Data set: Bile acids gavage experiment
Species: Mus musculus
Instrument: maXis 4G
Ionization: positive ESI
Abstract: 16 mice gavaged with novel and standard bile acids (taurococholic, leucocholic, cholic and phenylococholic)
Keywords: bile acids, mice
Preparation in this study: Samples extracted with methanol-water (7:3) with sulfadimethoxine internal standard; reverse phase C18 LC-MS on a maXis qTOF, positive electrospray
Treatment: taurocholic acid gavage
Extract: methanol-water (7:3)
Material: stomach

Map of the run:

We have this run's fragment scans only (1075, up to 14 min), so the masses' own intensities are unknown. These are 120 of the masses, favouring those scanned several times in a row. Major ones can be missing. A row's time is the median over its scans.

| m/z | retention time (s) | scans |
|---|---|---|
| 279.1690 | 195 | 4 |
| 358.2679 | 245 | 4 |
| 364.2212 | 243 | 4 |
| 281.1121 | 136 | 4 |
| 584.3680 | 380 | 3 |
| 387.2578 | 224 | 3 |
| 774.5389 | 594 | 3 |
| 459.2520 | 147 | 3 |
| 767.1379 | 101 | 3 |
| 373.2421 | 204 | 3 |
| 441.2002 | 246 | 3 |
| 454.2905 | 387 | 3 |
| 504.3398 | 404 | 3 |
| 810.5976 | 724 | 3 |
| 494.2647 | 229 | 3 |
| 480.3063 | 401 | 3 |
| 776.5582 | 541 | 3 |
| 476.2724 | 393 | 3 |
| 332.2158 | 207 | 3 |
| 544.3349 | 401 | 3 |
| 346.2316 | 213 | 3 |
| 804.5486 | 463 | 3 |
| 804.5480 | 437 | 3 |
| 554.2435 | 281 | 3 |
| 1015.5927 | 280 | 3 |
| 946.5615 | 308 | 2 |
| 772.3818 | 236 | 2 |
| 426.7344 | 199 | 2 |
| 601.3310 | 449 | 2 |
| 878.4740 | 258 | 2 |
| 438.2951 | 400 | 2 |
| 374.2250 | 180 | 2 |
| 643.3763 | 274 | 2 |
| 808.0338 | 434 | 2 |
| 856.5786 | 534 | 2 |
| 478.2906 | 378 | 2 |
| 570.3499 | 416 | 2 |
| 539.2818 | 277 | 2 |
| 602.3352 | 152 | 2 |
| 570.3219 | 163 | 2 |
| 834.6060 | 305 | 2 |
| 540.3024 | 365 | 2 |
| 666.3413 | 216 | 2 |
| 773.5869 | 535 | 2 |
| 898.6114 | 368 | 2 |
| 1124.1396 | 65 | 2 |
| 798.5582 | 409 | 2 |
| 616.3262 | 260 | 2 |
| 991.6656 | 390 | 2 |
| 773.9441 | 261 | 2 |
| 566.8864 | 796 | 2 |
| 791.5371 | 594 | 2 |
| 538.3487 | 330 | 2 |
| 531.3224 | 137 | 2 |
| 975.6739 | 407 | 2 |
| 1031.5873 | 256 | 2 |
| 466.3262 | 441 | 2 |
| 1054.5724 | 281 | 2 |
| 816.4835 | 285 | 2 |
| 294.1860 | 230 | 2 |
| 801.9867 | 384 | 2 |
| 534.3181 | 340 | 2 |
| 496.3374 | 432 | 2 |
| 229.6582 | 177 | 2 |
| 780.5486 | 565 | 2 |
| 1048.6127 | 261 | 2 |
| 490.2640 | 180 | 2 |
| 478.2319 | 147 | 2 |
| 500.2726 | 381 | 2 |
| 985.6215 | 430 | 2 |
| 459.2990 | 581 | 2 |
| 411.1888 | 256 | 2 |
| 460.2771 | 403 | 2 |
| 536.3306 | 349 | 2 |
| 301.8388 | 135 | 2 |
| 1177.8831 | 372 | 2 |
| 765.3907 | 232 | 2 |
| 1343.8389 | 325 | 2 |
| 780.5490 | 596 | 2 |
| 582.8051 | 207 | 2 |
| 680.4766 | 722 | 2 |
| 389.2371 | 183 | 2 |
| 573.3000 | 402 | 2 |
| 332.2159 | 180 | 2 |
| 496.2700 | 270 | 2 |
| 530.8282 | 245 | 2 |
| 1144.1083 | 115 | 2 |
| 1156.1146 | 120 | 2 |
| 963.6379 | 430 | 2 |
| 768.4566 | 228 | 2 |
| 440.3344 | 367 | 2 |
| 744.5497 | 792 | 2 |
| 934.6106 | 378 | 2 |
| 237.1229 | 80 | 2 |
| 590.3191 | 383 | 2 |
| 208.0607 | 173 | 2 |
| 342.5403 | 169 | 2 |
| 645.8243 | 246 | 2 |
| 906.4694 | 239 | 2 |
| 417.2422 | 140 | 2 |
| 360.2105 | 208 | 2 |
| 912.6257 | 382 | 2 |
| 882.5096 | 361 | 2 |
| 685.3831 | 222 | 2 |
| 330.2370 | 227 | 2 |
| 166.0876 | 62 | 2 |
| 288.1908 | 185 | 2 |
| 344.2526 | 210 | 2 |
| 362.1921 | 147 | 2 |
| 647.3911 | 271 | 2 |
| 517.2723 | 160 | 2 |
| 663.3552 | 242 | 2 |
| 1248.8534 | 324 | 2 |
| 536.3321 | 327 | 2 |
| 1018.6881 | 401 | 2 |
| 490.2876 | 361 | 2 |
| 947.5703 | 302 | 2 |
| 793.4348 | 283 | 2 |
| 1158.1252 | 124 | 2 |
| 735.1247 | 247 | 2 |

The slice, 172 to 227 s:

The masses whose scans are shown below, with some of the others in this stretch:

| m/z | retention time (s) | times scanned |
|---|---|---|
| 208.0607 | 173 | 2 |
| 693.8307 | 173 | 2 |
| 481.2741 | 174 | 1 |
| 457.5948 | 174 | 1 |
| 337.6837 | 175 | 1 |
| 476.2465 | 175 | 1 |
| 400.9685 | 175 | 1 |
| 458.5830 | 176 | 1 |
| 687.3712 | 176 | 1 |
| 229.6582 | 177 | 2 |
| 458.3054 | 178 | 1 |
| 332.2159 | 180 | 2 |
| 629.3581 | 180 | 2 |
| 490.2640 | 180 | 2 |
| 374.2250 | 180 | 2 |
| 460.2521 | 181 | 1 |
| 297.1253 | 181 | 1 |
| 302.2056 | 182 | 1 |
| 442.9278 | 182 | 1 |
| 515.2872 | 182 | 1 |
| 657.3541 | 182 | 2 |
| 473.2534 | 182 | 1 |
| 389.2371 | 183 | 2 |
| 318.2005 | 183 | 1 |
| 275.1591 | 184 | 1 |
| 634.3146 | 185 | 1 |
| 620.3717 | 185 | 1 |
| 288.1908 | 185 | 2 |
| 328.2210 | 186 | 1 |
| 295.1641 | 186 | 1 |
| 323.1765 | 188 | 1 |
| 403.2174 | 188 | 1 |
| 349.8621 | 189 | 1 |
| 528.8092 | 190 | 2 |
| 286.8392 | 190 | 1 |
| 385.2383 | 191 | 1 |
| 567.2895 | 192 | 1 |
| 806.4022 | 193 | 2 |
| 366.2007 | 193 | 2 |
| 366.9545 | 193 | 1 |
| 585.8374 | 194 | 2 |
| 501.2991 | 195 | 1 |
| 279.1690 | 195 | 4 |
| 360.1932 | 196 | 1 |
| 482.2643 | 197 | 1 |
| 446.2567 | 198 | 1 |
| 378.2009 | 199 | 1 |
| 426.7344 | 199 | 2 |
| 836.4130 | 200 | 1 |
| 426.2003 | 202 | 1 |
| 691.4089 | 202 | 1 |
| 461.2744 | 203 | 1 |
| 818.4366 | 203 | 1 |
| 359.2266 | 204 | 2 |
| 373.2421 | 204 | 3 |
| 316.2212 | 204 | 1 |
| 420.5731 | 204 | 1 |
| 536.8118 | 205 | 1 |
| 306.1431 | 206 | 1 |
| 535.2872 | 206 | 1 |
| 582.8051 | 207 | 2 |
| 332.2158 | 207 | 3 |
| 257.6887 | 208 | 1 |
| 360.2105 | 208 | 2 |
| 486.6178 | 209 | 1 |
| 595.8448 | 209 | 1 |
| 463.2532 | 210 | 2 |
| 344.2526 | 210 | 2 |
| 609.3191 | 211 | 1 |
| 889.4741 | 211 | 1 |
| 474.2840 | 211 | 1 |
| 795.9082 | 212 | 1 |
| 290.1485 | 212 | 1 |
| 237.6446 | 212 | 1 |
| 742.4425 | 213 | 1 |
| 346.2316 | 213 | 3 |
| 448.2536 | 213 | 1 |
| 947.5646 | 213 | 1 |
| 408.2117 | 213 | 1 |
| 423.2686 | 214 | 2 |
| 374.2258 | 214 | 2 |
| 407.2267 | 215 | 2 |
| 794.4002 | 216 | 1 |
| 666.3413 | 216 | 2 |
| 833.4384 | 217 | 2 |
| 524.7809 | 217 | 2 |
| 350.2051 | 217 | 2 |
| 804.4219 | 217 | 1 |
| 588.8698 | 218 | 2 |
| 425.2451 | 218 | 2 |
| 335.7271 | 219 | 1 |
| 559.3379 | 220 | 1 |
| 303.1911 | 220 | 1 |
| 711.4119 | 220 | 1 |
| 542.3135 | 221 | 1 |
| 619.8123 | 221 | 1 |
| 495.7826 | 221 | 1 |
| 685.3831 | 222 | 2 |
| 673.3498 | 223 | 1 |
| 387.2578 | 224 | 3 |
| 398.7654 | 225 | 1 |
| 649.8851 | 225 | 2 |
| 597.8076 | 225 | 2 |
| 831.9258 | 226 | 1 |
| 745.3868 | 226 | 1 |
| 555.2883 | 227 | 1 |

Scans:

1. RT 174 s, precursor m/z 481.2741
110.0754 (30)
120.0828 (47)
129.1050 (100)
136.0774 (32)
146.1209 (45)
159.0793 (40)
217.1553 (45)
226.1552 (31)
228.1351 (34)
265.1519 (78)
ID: No annotation.

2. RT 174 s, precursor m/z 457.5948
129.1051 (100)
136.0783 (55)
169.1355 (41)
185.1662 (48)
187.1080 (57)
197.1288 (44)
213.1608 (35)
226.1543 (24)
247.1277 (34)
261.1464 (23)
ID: Unassigned.

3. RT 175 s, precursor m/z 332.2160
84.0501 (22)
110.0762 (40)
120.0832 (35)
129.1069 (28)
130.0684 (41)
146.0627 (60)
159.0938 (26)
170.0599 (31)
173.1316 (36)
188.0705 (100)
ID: Composition C15H30N3O5+; not identified further. This scan alone may not settle the call. Much of the strong signal is not assigned to this ion.

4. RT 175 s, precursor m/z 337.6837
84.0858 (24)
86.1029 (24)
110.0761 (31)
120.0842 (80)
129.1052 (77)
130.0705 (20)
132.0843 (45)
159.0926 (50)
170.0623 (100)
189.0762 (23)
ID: Not annotated.

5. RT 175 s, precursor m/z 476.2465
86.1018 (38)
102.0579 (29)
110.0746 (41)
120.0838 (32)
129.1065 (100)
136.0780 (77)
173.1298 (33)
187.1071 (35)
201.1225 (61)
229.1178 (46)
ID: Unknown.

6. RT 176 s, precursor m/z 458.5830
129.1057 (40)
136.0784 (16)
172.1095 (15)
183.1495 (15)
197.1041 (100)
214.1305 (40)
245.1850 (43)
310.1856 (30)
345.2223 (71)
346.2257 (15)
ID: Unassigned.

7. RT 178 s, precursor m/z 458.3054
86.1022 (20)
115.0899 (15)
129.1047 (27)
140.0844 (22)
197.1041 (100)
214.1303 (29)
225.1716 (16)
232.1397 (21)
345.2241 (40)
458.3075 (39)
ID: Likely formula C20H39N7O5 ([M+H]+, ion C20H40N7O5+). This scan alone may not settle the call.
Annotated peaks: m/z 197.1041 C8H13N4O2+; m/z 214.1303 C8H16N5O2+; m/z 225.1716 C11H21N4O+; m/z 232.1397 C8H18N5O3+; m/z 345.2241 C14H29N6O4+; m/z 458.3075 precursor

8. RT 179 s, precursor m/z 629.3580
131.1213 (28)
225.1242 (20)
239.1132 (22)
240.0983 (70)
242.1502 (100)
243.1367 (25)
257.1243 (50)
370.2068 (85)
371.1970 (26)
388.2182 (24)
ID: Likely formula C27H48N8O9 ([M+H]+, ion C27H49N8O9+). Class: Polypeptides.
Annotated peaks: m/z 225.1242 C11H17N2O3+; m/z 240.0983 C10H14N3O4+; m/z 242.1502 C11H20N3O3+

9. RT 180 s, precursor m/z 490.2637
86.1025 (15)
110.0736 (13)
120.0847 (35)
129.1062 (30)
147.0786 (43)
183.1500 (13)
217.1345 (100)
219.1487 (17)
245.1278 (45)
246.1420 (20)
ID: Likely formula C24H35N5O6 ([M+H]+, ion C24H36N5O6+).
Annotated peaks: m/z 147.0786 C8H9N3+•; m/z 183.1500 C10H19N2O+; m/z 217.1345 C13H17N2O+; m/z 219.1487 C13H19N2O+; m/z 245.1278 C14H17N2O2+
Structure candidates for C24H35N5O6 [M+H]+, most likely first: CC(C)C(NC(=O)C(Cc1ccccc1)NC(=O)C1CCCN1)C(=O)NC(CCC(N)=O)C(=O)O (in silico) (0.21); something else (0.79)

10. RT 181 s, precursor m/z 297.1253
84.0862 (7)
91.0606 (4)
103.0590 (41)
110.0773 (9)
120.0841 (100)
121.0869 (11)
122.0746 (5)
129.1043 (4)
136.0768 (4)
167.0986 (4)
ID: Likely formula C14H20N2O3S ([M+H]+, ion C14H21N2O3S+).
Annotated peaks: m/z 120.0841 C5H14NS+; m/z 136.0768 C8H10NO+

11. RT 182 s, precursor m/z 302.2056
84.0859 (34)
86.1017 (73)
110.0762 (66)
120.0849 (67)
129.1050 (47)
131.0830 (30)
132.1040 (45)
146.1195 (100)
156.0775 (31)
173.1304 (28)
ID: No annotation.

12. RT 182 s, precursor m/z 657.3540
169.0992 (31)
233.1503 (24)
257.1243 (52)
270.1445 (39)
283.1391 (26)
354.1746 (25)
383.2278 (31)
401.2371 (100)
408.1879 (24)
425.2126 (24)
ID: Likely formula C28H48N8O10 ([M+H]+, ion C28H49N8O10+).
Annotated peaks: m/z 270.1445 C12H20N3O4+

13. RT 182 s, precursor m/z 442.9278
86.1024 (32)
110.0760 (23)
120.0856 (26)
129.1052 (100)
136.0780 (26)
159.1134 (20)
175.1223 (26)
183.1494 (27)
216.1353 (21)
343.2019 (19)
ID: Unassigned.

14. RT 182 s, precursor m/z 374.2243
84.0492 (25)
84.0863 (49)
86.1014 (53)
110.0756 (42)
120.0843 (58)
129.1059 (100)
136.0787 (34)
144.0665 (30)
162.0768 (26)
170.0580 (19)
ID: Fragments with one fitting formula: 144.0665 C6H10NO3+.

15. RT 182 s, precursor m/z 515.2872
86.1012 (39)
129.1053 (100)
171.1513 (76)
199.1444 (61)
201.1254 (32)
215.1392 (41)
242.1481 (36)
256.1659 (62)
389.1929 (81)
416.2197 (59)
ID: Not annotated.

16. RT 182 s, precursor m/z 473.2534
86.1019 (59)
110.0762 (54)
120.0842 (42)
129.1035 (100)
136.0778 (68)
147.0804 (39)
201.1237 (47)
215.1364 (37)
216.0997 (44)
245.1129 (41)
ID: Unknown.

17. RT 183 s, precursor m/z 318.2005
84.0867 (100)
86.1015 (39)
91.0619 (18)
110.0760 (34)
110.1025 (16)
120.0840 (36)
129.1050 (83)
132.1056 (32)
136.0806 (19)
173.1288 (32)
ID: Composition C14H28N3O5+; not identified further. This scan alone may not settle the call. Much of the strong signal is not assigned to this ion.

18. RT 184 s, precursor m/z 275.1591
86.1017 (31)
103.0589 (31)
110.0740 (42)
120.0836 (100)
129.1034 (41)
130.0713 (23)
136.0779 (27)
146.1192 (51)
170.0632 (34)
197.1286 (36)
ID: Losses from the precursor: C5H7NO3 to 146.1192, C6H10O4 to 129.1034.

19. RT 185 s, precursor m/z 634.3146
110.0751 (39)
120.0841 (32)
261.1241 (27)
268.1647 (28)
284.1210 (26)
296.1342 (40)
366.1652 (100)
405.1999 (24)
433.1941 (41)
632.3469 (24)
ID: Composition C27H45N7NaO9+; not identified further. Another ion of the same compound would help confirm this.

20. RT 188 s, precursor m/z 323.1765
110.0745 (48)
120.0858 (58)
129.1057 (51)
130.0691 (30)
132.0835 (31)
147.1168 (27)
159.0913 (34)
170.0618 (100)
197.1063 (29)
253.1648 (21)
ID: Fragments with one fitting formula: 159.0913 C10H11N2+, 147.1168 C11H15+.

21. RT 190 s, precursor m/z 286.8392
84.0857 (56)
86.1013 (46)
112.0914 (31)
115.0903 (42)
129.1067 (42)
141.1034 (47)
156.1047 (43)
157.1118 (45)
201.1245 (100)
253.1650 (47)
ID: Unassigned.

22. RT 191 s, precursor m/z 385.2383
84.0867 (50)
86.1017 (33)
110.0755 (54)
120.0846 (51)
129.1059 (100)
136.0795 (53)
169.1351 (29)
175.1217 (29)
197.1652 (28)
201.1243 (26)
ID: Unassigned.

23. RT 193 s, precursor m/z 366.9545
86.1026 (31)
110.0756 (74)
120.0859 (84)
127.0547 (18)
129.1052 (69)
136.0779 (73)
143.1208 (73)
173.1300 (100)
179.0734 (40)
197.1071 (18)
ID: Fragments with one fitting formula: 127.0547 C10H7+.

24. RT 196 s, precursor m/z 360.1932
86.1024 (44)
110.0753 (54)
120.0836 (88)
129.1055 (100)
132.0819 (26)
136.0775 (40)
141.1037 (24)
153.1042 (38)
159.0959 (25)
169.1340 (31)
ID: Tentative composition C16H30N3O4S+. This spectrum alone may not be enough to confirm it.

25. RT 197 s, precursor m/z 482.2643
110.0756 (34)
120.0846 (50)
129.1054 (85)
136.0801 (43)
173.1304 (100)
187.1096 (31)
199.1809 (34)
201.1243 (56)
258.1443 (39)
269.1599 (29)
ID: Not annotated.

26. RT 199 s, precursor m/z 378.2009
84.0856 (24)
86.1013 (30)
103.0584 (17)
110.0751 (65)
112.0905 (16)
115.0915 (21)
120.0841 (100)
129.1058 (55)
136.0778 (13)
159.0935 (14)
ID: Tentative composition C19H28N3O5+. Much of the strong signal is not assigned to this ion.

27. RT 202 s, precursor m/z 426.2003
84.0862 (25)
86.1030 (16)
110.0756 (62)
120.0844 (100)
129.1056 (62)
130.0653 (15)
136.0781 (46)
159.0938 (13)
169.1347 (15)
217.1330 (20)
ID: Fragments with one fitting formula: 130.0653 C9H8N+.

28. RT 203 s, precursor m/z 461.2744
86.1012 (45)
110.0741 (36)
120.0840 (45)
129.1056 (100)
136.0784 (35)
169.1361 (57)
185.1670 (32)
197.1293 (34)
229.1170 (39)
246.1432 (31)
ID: Unknown.

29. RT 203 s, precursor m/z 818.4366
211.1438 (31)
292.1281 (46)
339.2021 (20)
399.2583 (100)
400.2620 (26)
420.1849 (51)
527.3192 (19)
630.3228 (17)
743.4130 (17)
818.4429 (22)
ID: Likely formula C38H59N9O11 ([M+H]+, ion C38H60N9O11+).
Annotated peaks: m/z 211.1438 C11H19N2O2+; m/z 743.4130 C36H55N8O9+ (loss of C2H5NO2); m/z 818.4429 precursor

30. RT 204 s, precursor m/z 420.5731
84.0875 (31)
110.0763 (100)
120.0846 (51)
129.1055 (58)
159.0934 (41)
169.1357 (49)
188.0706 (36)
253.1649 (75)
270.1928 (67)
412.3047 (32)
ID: Not annotated.

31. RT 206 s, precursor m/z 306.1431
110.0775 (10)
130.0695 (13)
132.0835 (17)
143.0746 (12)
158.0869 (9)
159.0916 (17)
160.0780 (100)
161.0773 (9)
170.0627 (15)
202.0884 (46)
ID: Likely formula C15H19N3O4 ([M+H]+, ion C15H20N3O4+). Much of the strong signal is not assigned to this ion.

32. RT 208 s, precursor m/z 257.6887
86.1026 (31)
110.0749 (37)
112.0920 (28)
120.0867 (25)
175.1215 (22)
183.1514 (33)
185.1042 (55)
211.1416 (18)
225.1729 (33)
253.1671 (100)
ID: No confident match or formula.

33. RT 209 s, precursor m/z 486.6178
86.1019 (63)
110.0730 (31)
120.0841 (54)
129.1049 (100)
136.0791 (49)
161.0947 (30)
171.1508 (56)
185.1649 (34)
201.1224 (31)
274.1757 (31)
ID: No annotation.

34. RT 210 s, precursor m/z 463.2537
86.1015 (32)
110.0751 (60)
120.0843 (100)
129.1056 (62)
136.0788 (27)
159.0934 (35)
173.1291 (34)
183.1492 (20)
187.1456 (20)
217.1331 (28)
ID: Composition C23H35N4O6+; not identified further. This scan alone may not settle the call. Much of the strong signal is not assigned to this ion.

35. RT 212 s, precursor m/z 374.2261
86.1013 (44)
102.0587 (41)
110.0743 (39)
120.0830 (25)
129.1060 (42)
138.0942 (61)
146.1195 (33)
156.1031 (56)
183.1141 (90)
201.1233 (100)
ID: Tentative composition C17H32N3O6+. Much of the strong signal is not assigned to this ion.

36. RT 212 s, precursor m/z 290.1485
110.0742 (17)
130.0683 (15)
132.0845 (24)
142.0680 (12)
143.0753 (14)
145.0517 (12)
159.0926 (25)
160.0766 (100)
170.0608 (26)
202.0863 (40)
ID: Candidate ion formulas, none certain: C15H20N3O3+, score 0.42.

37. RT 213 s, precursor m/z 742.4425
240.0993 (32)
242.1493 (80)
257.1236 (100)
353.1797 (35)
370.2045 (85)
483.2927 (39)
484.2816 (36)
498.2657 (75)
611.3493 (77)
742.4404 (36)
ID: Likely formula C33H59N9O10 ([M+H]+, ion C33H60N9O10+).
Annotated peaks: m/z 242.1493 C11H20N3O3+; m/z 611.3493 C27H47N8O8+; m/z 742.4404 precursor

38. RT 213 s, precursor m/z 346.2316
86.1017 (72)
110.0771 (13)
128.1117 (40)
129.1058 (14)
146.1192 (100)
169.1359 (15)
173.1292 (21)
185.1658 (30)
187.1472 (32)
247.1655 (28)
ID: Tentative composition C16H32N3O5+. Much of the strong signal is not assigned to this ion.

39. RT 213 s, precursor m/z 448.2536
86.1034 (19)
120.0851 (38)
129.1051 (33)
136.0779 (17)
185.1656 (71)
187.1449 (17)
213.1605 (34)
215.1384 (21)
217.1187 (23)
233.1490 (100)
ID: Tentative composition C22H34N5O5+. Another ion of the same compound would help confirm this.
Annotated peaks: m/z 185.1656 C10H21N2O+; m/z 187.1449 C9H19N2O2+; m/z 213.1605 C11H21N2O2+; m/z 215.1384 C10H19N2O3+; m/z 217.1187 C9H17N2O4+; m/z 233.1490 C10H21N2O4+

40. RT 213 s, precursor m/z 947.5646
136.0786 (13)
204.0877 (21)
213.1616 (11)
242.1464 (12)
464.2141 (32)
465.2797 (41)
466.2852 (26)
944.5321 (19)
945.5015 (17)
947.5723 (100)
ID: No confident match or formula.

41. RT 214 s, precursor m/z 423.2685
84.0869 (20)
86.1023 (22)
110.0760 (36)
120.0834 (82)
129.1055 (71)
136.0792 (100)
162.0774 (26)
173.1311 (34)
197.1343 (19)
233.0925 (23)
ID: Unknown.

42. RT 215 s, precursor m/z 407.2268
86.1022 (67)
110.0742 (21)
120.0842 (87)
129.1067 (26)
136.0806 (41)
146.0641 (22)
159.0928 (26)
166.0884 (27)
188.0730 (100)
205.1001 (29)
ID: Tentative composition C20H31N4O5+. Much of the strong signal is not assigned to this ion.

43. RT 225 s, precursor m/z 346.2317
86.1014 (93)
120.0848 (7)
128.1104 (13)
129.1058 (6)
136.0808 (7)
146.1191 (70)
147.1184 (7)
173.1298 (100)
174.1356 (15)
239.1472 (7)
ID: Tentative composition C16H32N3O5+. This scan alone may not settle the call. Much of the strong signal is not assigned to this ion.

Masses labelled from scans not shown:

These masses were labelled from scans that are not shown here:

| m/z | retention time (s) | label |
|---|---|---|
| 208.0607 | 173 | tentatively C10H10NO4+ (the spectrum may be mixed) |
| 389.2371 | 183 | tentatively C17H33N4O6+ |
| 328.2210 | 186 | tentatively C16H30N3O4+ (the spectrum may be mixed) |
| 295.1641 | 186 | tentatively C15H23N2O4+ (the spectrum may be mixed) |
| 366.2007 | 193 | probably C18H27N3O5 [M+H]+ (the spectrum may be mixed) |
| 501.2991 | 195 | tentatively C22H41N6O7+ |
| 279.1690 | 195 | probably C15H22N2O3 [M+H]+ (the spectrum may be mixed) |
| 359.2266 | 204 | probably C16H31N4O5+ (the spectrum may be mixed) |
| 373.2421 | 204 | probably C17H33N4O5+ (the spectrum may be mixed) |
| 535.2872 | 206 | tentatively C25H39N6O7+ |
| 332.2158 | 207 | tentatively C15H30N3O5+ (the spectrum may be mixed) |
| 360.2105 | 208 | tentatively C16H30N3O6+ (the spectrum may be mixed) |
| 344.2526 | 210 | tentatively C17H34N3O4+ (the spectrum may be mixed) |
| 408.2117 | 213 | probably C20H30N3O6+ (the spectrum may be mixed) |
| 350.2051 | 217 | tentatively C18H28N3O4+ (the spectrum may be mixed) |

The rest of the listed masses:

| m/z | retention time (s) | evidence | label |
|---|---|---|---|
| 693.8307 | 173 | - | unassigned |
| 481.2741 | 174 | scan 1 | unassigned |
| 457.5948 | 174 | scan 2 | unassigned |
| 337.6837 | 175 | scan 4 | unassigned |
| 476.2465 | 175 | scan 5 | unassigned |
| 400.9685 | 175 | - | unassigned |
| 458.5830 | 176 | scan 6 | unassigned |
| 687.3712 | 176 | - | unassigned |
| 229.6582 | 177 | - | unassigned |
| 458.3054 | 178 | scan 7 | probably C20H39N7O5 [M+H]+ |
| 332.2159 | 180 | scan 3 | probably C15H30N3O5+ (the spectrum may be mixed) |
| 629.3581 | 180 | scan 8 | probably C27H48N8O9 [M+H]+ |
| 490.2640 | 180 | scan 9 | probably C24H35N5O6 [M+H]+ |
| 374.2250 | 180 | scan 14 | unassigned |
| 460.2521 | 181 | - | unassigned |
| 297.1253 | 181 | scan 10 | probably C14H20N2O3S [M+H]+ |
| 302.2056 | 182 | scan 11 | unassigned |
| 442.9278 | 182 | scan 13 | unassigned |
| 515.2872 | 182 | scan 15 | unassigned |
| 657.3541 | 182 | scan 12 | probably C28H48N8O10 [M+H]+ |
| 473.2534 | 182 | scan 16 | unassigned |
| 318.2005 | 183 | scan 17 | probably C14H28N3O5+ (the spectrum may be mixed) |
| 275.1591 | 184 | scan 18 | unassigned |
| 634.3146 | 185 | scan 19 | probably C27H45N7NaO9+ |
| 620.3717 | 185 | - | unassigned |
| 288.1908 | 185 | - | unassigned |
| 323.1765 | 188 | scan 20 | unassigned |
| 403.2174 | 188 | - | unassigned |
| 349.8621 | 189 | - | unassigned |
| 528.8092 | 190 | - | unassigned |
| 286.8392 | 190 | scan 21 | unassigned |
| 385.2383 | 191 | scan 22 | unassigned |
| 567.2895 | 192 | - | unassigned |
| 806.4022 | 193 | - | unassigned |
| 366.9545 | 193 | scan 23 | unassigned |
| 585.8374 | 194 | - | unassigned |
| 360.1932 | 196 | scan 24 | tentatively C16H30N3O4S+ |
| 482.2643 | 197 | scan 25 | unassigned |
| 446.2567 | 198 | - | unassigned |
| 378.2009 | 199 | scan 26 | tentatively C19H28N3O5+ (the spectrum may be mixed) |
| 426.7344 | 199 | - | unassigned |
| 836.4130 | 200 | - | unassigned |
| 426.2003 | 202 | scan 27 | unassigned |
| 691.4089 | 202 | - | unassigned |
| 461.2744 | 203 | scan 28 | unassigned |
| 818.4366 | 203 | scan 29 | probably C38H59N9O11 [M+H]+ |
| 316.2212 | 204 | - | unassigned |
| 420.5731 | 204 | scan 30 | unassigned |
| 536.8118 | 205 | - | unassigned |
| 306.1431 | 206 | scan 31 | probably C15H19N3O4 [M+H]+ (the spectrum may be mixed) |
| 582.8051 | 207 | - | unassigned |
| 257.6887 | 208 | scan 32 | unassigned |
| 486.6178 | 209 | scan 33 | unassigned |
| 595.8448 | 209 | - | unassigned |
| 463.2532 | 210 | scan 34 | probably C23H35N4O6+ (the spectrum may be mixed) |
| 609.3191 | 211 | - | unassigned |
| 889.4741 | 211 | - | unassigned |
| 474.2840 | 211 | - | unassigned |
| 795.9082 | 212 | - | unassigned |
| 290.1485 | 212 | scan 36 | unassigned |
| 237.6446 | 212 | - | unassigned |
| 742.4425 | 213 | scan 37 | probably C33H59N9O10 [M+H]+ |
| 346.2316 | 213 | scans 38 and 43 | tentatively C16H32N3O5+ (the spectrum may be mixed) |
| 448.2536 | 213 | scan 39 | tentatively C22H34N5O5+ |
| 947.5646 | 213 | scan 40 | unassigned |
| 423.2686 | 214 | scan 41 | unassigned |
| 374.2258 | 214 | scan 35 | tentatively C17H32N3O6+ (the spectrum may be mixed) |
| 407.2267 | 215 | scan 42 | tentatively C20H31N4O5+ (the spectrum may be mixed) |
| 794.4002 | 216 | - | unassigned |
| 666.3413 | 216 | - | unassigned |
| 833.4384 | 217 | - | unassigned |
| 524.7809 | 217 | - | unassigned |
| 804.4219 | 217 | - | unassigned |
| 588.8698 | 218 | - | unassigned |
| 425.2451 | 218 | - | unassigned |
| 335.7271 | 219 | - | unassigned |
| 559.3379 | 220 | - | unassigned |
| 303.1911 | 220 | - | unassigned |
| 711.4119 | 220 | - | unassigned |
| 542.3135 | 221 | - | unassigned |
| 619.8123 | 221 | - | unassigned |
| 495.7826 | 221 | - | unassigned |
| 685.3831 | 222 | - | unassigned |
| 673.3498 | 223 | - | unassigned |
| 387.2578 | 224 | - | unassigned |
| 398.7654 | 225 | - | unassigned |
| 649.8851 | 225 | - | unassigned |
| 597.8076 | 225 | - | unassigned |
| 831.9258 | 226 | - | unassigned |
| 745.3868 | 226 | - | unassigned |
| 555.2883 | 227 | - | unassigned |